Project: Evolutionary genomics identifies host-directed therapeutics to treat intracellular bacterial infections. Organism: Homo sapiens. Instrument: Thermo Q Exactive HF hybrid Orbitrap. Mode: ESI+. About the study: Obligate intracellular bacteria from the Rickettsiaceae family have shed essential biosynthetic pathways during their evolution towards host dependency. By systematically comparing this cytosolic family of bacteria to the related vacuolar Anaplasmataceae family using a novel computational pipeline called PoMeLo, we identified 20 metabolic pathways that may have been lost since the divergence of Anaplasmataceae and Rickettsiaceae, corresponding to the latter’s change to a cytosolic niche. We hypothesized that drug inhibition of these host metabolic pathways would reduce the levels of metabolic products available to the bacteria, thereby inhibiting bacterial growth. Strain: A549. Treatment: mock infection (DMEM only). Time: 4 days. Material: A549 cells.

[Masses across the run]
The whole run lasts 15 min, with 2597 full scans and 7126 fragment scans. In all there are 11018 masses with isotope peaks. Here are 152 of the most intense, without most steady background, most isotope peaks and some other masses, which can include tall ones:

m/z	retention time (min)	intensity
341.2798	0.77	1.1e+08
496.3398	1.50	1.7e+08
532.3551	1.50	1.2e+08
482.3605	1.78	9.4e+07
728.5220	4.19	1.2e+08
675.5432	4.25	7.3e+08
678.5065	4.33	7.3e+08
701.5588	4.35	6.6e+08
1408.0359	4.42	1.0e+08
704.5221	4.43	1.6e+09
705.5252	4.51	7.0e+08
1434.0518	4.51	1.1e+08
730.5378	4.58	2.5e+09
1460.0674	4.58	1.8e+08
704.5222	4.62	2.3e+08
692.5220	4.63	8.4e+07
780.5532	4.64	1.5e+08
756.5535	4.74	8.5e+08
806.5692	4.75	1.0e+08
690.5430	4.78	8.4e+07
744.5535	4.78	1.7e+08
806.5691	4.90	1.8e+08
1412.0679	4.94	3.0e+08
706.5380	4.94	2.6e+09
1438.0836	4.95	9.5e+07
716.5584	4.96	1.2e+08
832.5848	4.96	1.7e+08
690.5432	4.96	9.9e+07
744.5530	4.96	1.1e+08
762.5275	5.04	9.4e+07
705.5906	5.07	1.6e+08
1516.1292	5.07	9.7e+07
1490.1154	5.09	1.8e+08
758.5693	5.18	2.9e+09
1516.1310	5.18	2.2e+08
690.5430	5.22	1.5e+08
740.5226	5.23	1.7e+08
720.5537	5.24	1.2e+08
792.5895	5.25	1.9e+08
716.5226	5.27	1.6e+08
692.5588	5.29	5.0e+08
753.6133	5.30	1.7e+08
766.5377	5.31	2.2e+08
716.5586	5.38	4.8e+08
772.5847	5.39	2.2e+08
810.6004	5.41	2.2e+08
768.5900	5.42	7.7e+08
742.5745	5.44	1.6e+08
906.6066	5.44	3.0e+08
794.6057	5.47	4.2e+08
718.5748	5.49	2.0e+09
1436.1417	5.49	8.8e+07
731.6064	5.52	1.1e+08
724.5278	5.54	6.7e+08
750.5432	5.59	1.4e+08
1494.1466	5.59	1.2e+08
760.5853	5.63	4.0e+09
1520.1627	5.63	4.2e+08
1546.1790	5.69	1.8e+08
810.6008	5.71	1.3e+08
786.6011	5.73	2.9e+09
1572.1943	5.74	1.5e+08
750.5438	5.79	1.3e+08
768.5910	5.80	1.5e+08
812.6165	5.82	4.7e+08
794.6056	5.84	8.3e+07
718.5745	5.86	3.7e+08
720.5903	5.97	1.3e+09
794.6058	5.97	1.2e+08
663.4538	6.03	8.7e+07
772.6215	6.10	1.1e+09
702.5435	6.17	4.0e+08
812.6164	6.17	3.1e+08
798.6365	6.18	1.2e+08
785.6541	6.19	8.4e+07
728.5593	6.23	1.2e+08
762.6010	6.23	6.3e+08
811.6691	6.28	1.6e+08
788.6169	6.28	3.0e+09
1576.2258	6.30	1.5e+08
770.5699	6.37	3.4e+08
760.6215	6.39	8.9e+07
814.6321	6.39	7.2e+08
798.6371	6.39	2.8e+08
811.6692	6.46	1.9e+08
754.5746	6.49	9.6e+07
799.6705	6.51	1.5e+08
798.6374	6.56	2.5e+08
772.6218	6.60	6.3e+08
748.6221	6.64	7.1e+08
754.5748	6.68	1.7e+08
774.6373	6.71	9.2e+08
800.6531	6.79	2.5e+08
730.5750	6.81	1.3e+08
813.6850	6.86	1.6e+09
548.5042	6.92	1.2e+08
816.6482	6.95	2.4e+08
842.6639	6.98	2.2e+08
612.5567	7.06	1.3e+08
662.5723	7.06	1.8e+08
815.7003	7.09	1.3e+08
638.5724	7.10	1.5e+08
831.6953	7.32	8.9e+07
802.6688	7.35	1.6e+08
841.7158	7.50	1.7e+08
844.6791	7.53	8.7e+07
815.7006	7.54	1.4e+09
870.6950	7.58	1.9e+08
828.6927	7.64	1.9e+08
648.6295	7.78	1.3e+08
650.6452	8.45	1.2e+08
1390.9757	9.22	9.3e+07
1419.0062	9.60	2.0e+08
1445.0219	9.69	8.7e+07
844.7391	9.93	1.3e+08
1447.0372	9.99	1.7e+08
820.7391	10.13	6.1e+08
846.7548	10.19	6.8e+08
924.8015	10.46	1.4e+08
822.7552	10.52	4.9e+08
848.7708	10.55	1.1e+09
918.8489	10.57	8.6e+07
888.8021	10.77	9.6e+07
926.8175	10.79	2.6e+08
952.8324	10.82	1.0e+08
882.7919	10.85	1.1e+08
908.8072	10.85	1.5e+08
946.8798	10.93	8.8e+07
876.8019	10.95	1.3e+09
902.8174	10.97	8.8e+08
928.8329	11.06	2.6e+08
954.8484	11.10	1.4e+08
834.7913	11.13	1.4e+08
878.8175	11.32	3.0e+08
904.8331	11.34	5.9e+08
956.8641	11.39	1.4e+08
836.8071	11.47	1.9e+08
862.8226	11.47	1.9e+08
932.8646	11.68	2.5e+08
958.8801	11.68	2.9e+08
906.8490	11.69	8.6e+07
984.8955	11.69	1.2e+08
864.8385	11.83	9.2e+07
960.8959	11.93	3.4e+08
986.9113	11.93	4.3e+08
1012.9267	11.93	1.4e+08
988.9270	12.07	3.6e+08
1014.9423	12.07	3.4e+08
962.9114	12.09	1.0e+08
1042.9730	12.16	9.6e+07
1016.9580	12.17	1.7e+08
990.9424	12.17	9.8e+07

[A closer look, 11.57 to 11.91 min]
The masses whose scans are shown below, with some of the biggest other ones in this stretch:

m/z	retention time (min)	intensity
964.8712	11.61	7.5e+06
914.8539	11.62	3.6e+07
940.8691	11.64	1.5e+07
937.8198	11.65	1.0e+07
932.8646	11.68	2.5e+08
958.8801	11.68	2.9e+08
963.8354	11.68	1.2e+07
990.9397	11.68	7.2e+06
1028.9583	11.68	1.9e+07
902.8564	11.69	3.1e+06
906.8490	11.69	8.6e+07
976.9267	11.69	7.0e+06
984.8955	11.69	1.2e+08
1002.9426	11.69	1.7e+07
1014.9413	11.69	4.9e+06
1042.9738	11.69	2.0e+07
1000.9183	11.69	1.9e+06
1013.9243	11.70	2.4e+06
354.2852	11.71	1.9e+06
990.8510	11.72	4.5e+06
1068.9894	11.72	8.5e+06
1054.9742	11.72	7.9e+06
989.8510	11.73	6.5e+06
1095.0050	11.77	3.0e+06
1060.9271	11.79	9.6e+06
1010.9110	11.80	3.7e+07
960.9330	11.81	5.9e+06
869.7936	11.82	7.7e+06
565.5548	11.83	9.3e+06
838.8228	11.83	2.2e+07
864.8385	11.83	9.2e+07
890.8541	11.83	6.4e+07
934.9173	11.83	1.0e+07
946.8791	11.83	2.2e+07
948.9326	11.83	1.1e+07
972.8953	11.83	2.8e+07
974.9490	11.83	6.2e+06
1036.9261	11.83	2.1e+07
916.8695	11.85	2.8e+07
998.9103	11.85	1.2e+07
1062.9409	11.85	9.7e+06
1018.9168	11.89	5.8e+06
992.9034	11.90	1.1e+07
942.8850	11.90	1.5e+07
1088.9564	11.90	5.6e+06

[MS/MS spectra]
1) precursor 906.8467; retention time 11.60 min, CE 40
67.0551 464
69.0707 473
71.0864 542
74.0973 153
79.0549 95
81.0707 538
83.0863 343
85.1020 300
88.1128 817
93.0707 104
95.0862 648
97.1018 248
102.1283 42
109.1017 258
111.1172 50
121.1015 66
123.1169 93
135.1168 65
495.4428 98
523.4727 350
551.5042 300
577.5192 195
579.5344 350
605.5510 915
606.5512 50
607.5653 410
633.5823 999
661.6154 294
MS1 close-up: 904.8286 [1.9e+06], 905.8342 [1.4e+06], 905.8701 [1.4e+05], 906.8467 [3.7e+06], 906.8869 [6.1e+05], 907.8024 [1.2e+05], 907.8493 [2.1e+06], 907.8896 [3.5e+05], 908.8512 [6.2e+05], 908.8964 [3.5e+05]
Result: Ion formula C57H112NO6+; adduct and structure open. Estimated probability 1.00.
Peak assignments:
- 661.6154: C43H81O4+
- 606.5512: C38H72NO4+
- 495.4428: C31H59O4+
- 135.1168: C10H15+
- 123.1169: C9H15+
- 121.1015: C9H13+
- 111.1172: C8H15+
- 109.1017: C8H13+
- 97.1018: C7H13+
- 95.0862: C7H11+
- 93.0707: C7H9+
- 85.1020: C6H13+
- 83.0863: C6H11+
- 81.0707: C6H9+
- 79.0549: C6H7+
- 71.0864: C5H11+
- 69.0707: C5H9+
- 67.0551: C5H7+

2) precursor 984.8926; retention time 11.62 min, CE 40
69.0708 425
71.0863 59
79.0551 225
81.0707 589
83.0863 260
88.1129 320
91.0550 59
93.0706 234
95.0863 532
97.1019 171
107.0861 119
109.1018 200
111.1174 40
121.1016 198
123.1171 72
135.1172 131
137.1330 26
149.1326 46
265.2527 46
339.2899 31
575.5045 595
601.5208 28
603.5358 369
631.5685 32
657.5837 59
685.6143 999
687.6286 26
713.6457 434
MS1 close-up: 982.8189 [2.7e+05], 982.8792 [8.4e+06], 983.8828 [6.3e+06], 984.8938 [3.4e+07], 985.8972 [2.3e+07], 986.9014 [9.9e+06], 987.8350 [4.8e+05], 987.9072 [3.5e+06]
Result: Ion formula C63H118NO6+; adduct and structure open. Estimated probability 1.00. Likely class: Glycerolipids.
Peak assignments:
- 657.5837: C43H77O4+
- 149.1326: C11H17+
- 135.1172: C10H15+
- 123.1171: C9H15+
- 121.1016: C9H13+
- 111.1174: C8H15+
- 109.1018: C8H13+
- 107.0861: C8H11+
- 97.1019: C7H13+
- 95.0863: C7H11+
- 93.0706: C7H9+
- 91.0550: C7H7+
- 83.0863: C6H11+
- 81.0707: C6H9+
- 79.0551: C6H7+
- 71.0863: C5H11+
- 69.0708: C5H9+

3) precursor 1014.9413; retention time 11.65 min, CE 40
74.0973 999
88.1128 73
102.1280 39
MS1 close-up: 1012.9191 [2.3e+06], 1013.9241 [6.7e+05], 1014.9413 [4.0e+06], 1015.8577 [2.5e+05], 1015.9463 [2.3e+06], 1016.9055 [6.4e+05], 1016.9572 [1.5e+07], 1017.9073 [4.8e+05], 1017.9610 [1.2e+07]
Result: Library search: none. No formula scored well. Small ions: 88.1128 C5H14N+, 74.0973 C4H12N+.

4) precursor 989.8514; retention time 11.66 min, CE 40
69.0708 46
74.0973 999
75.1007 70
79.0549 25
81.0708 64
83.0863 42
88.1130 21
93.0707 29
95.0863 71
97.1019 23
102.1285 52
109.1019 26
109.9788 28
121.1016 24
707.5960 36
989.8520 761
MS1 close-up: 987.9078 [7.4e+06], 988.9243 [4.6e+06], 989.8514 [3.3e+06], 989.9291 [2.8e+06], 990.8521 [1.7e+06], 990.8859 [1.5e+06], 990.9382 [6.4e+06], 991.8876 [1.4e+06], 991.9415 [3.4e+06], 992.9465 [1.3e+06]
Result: Best ion formula, uncertain: C63H114NaO6+. Much of the strong signal is not assigned to this ion.

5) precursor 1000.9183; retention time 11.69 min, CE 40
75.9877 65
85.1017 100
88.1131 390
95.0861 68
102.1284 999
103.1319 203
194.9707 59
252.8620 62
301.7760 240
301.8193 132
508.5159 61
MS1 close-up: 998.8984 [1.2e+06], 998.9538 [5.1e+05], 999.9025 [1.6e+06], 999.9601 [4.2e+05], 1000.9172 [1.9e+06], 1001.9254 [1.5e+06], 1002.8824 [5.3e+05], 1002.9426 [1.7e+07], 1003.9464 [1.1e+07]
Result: Best ion formula, uncertain: C64H120NO6+. The selected precursor is its M+2 isotope peak. Estimated probability 0.65.

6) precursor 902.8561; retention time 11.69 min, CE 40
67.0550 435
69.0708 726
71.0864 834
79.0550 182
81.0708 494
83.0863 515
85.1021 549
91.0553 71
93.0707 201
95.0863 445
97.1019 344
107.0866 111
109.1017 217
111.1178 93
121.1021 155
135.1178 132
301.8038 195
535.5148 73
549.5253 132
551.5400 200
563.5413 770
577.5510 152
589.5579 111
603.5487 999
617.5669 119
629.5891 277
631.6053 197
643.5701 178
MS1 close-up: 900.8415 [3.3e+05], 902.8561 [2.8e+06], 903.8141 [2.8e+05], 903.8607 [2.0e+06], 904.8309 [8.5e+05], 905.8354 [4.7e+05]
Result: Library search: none. No formula scored well. Small ions: 135.1178 C10H15+, 121.1021 C9H13+, 111.1178 C8H15+, 109.1017 C8H13+, 107.0866 C8H11+, 97.1019 C7H13+, 95.0863 C7H11+, 93.0707 C7H9+, 91.0553 C7H7+, 85.1021 C6H13+, 83.0863 C6H11+, 81.0708 C6H9+, 79.0550 C6H7+, 71.0864 C5H11+, 69.0708 C5H9+, 67.0550 C5H7+.

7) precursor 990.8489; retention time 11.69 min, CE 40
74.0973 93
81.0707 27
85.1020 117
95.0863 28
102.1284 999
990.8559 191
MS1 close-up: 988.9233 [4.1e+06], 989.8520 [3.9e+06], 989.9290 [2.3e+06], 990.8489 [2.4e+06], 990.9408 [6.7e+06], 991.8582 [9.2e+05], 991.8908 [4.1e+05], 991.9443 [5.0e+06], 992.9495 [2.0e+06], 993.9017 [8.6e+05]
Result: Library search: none. No formula scored well. Small ions: 102.1284 C6H16N+, 85.1020 C6H13+, 74.0973 C4H12N+. The spectrum may be mixed.

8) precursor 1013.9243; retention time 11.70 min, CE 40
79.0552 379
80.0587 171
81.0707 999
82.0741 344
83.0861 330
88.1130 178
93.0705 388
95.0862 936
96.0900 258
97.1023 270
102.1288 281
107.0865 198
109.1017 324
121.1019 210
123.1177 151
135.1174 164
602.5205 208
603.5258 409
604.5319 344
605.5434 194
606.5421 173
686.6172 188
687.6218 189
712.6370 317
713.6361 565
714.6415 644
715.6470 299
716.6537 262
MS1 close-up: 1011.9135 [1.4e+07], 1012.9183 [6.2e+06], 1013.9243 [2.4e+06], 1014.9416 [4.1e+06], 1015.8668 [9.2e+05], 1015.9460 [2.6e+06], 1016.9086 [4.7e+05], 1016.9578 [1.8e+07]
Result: Best ion formula, uncertain: C64H121N2O6+. Another ion of the same compound would help confirm this. Estimated probability 0.64.
Peak assignments:
- 714.6415: C46H84NO4+
- 713.6361: C46H83NO4+•
- 687.6218: C44H81NO4+•
- 605.5434: C38H71NO4+•
- 604.5319: C38H70NO4+
- 603.5258: C38H69NO4+•
- 135.1174: C10H15+
- 123.1177: C9H15+
- 121.1019: C9H13+
- 109.1017: C8H13+
- 107.0865: C8H11+
- 102.1288: C6H16N+
- 97.1023: C7H13+
- 95.0862: C7H11+
- 93.0705: C7H9+
- 88.1130: C5H14N+
- 83.0861: C6H11+
- 81.0707: C6H9+
- 79.0552: C6H7+

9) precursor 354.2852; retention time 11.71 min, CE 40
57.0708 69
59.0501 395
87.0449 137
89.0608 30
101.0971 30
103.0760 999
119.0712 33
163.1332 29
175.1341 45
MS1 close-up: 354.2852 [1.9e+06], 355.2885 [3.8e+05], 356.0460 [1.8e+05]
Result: Likely formula C17H36O6 ([M+NH4]+, ion C17H40NO6+). Estimated probability 0.95.
Peak assignments:
- 175.1341: C9H19O3+
- 103.0760: C5H11O2+
- 87.0449: C4H7O2+
- 59.0501: C3H7O+
- 57.0708: C4H9+
Possible structures for C17H36O6 [M+NH4]+ (probability):
- CCCCOCCOCCOCOCCOCCOCCCC 38%
- not listed 62%

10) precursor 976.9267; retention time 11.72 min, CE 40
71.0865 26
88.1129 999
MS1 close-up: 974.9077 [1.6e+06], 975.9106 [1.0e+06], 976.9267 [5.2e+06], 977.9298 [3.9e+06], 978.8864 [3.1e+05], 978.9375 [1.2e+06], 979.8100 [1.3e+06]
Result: Best ion formula, uncertain: C62H122NO6+. Estimated probability 0.82.

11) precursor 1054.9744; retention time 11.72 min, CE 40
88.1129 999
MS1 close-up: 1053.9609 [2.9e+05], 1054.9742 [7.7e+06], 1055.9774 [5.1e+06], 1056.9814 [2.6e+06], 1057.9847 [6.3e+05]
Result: Best ion formula, uncertain: C68H128NO6+. Estimated probability 0.72.

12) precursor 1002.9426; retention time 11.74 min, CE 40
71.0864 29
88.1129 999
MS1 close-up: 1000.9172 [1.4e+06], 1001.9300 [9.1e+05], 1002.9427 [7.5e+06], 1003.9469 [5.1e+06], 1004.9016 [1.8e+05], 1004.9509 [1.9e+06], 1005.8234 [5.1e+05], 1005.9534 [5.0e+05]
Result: Best ion formula, uncertain: C64H124NO6+. Estimated probability 0.83.

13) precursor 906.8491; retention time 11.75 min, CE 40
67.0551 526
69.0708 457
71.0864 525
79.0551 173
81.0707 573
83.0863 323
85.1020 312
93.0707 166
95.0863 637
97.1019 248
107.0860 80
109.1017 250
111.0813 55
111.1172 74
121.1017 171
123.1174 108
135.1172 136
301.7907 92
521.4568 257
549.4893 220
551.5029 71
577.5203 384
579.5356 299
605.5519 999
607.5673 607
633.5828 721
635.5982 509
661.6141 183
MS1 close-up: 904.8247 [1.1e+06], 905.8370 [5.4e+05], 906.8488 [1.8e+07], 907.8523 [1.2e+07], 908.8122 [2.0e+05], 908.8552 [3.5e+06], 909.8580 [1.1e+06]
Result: triacylglycerol; TG 54:1; C57H108O6; [M+NH4]+.
Peak assignments:
- 549.4893: C35H65O4+
- 135.1172: C10H15+
- 123.1174: C9H15+
- 121.1017: C9H13+
- 111.1172: C8H15+
- 111.0813: C7H11O+
- 109.1017: C8H13+
- 107.0860: C8H11+
- 97.1019: C7H13+
- 95.0863: C7H11+
- 93.0707: C7H9+
- 85.1020: C6H13+
- 83.0863: C6H11+
- 81.0707: C6H9+
- 79.0551: C6H7+
- 71.0864: C5H11+
- 69.0708: C5H9+
- 67.0551: C5H7+

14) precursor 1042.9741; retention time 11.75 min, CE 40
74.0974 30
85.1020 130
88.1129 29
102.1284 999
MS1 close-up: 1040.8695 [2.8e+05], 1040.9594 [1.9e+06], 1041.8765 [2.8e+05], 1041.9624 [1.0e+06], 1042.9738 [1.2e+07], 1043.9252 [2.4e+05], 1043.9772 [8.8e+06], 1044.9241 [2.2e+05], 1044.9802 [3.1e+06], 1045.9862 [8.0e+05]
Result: Ion formula C67H128NO6+; adduct and structure open. Estimated probability 0.90. Likely class: Glycerolipids.
Peak assignments:
- 85.1020: C6H13+

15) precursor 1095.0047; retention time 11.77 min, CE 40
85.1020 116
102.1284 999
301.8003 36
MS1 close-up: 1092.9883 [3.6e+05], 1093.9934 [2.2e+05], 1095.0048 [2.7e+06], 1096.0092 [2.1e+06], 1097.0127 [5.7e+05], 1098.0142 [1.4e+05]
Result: Best ion formula, uncertain: C71H132NO6+. A better scan would help confirm this. Estimated probability 0.79.
Peak assignments:
- 85.1020: C6H13+

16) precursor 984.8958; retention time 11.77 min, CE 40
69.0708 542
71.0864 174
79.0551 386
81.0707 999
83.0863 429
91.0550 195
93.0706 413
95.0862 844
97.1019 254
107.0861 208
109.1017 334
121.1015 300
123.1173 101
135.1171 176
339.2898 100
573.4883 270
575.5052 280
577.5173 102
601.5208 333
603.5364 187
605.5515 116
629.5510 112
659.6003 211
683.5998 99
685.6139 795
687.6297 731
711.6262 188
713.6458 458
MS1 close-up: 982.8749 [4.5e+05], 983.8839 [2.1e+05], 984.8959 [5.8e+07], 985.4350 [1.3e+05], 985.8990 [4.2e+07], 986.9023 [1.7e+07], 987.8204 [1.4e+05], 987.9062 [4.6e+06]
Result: Level 3: TG 60:4 | C63H114O6 | [M+NH4]+.
Peak assignments:
- 683.5998: C45H79O4+
- 659.6003: C43H79O4+
- 603.5364: C39H71O4+
- 601.5208: C39H69O4+
- 575.5052: C37H67O4+
- 135.1171: C10H15+
- 123.1173: C9H15+
- 121.1015: C9H13+
- 109.1017: C8H13+
- 107.0861: C8H11+
- 97.1019: C7H13+
- 95.0862: C7H11+
- 93.0706: C7H9+
- 91.0550: C7H7+
- 83.0863: C6H11+
- 81.0707: C6H9+
- 79.0551: C6H7+
- 71.0864: C5H11+
- 69.0708: C5H9+

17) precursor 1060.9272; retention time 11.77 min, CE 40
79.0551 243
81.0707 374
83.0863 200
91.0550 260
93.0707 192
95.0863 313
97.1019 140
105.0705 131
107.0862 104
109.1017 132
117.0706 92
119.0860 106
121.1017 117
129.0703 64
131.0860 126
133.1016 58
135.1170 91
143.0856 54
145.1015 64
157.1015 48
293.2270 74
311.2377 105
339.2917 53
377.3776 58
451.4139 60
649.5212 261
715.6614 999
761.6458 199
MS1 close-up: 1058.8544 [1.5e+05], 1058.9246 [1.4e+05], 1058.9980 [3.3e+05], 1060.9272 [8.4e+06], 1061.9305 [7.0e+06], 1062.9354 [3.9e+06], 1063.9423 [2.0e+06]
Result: Ion formula C69H122NO6+; adduct and structure open. Estimated probability 0.97.
Peak assignments:
- 649.5212: C43H69O4+
- 339.2917: C21H39O3+
- 157.1015: C12H13+
- 145.1015: C11H13+
- 143.0856: C11H11+
- 135.1170: C10H15+
- 133.1016: C10H13+
- 131.0860: C10H11+
- 129.0703: C10H9+
- 121.1017: C9H13+
- 119.0860: C9H11+
- 117.0706: C9H9+
- 109.1017: C8H13+
- 107.0862: C8H11+
- 105.0705: C8H9+
- 97.1019: C7H13+
- 95.0863: C7H11+
- 93.0707: C7H9+
- 91.0550: C7H7+
- 83.0863: C6H11+
- 81.0707: C6H9+
- 79.0551: C6H7+

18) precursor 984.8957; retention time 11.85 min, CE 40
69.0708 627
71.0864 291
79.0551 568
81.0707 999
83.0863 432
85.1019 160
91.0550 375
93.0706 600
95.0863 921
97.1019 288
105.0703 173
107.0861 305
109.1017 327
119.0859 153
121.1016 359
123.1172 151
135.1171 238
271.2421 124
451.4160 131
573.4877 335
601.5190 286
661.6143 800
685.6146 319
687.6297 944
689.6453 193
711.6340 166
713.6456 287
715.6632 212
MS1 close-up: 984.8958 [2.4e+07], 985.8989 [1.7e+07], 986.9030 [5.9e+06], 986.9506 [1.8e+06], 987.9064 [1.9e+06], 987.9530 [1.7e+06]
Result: [M+NH4]+ of TG 60:4, C63H114O6 (rule-based lipid annotation).
Peak assignments:
- 715.6632: C47H87O4+
- 711.6340: C47H83O4+
- 451.4160: C29H55O3+
- 135.1171: C10H15+
- 123.1172: C9H15+
- 121.1016: C9H13+
- 119.0859: C9H11+
- 109.1017: C8H13+
- 107.0861: C8H11+
- 105.0703: C8H9+
- 97.1019: C7H13+
- 95.0863: C7H11+
- 93.0706: C7H9+
- 91.0550: C7H7+
- 85.1019: C6H13+
- 83.0863: C6H11+
- 81.0707: C6H9+
- 79.0551: C6H7+
- 71.0864: C5H11+
- 69.0708: C5H9+

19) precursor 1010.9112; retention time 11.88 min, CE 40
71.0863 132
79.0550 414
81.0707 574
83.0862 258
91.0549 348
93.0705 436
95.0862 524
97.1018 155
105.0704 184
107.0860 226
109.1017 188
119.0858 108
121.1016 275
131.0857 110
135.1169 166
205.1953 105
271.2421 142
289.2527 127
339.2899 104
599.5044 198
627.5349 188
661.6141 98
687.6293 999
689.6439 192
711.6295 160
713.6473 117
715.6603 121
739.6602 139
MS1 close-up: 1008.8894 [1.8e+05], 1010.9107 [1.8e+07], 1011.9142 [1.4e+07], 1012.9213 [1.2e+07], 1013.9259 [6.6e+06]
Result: triacylglycerol; TG 62:5; C65H116O6; [M+NH4]+.
Peak assignments:
- 713.6473: C47H85O4+
- 135.1169: C10H15+
- 131.0857: C10H11+
- 121.1016: C9H13+
- 119.0858: C9H11+
- 109.1017: C8H13+
- 107.0860: C8H11+
- 105.0704: C8H9+
- 97.1018: C7H13+
- 95.0862: C7H11+
- 93.0705: C7H9+
- 91.0549: C7H7+
- 83.0862: C6H11+
- 81.0707: C6H9+
- 79.0550: C6H7+
- 71.0863: C5H11+

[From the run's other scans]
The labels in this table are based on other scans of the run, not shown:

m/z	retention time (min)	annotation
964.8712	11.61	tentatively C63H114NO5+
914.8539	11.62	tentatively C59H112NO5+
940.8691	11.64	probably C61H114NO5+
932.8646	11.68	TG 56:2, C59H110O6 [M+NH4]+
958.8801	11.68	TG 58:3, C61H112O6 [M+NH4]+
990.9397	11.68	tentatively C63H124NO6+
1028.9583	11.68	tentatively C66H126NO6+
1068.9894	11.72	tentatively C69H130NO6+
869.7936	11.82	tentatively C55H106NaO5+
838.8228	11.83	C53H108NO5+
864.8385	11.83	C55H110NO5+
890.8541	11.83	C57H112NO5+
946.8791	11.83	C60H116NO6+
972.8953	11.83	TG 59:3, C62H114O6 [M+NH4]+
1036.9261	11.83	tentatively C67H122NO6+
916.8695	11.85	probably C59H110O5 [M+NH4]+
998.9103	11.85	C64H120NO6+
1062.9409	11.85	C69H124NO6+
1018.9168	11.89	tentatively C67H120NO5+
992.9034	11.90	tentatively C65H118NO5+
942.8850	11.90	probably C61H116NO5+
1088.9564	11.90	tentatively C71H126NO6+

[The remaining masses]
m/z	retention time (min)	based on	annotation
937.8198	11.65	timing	probably [M+Na]+ of the molecule that gives 932.8646 (TG 56:2)
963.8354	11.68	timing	probably [M+Na]+ of the molecule that gives 958.8801 (TG 58:3)
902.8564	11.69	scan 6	unlabelled
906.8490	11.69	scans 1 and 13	TG 54:1, C57H108O6 [M+NH4]+
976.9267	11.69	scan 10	tentatively C62H122NO6+
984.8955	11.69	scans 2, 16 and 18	TG 60:4, C63H114O6 [M+NH4]+
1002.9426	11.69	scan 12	tentatively C64H124NO6+
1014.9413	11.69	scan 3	unlabelled
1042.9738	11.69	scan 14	C67H128NO6+
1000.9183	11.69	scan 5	perhaps an isotope peak of C64H120NO6+
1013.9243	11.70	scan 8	tentatively C64H121N2O6+
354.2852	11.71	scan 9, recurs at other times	probably C17H36O6 [M+NH4]+ (perhaps background, or a peak's tail)
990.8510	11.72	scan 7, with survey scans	probably an isotope peak of 989.8510
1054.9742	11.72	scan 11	tentatively C68H128NO6+
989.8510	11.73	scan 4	tentatively C63H114NaO6+ (the spectrum may be mixed)
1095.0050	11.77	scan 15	tentatively C71H132NO6+
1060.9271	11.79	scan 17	C69H122NO6+
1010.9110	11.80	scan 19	TG 62:5, C65H116O6 [M+NH4]+
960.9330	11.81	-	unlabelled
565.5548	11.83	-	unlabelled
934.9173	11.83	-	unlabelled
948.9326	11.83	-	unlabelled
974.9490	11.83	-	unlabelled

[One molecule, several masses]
- At 11.68 min, 2 masses probably come from one molecule, TG 58:3 (C61H112O6): 958.8801 [M+NH4]+ and 963.8354 [M+Na]+.
- At 11.68 min, 2 masses probably come from one molecule, TG 56:2 (C59H110O6): 932.8646 [M+NH4]+ and 937.8198 [M+Na]+.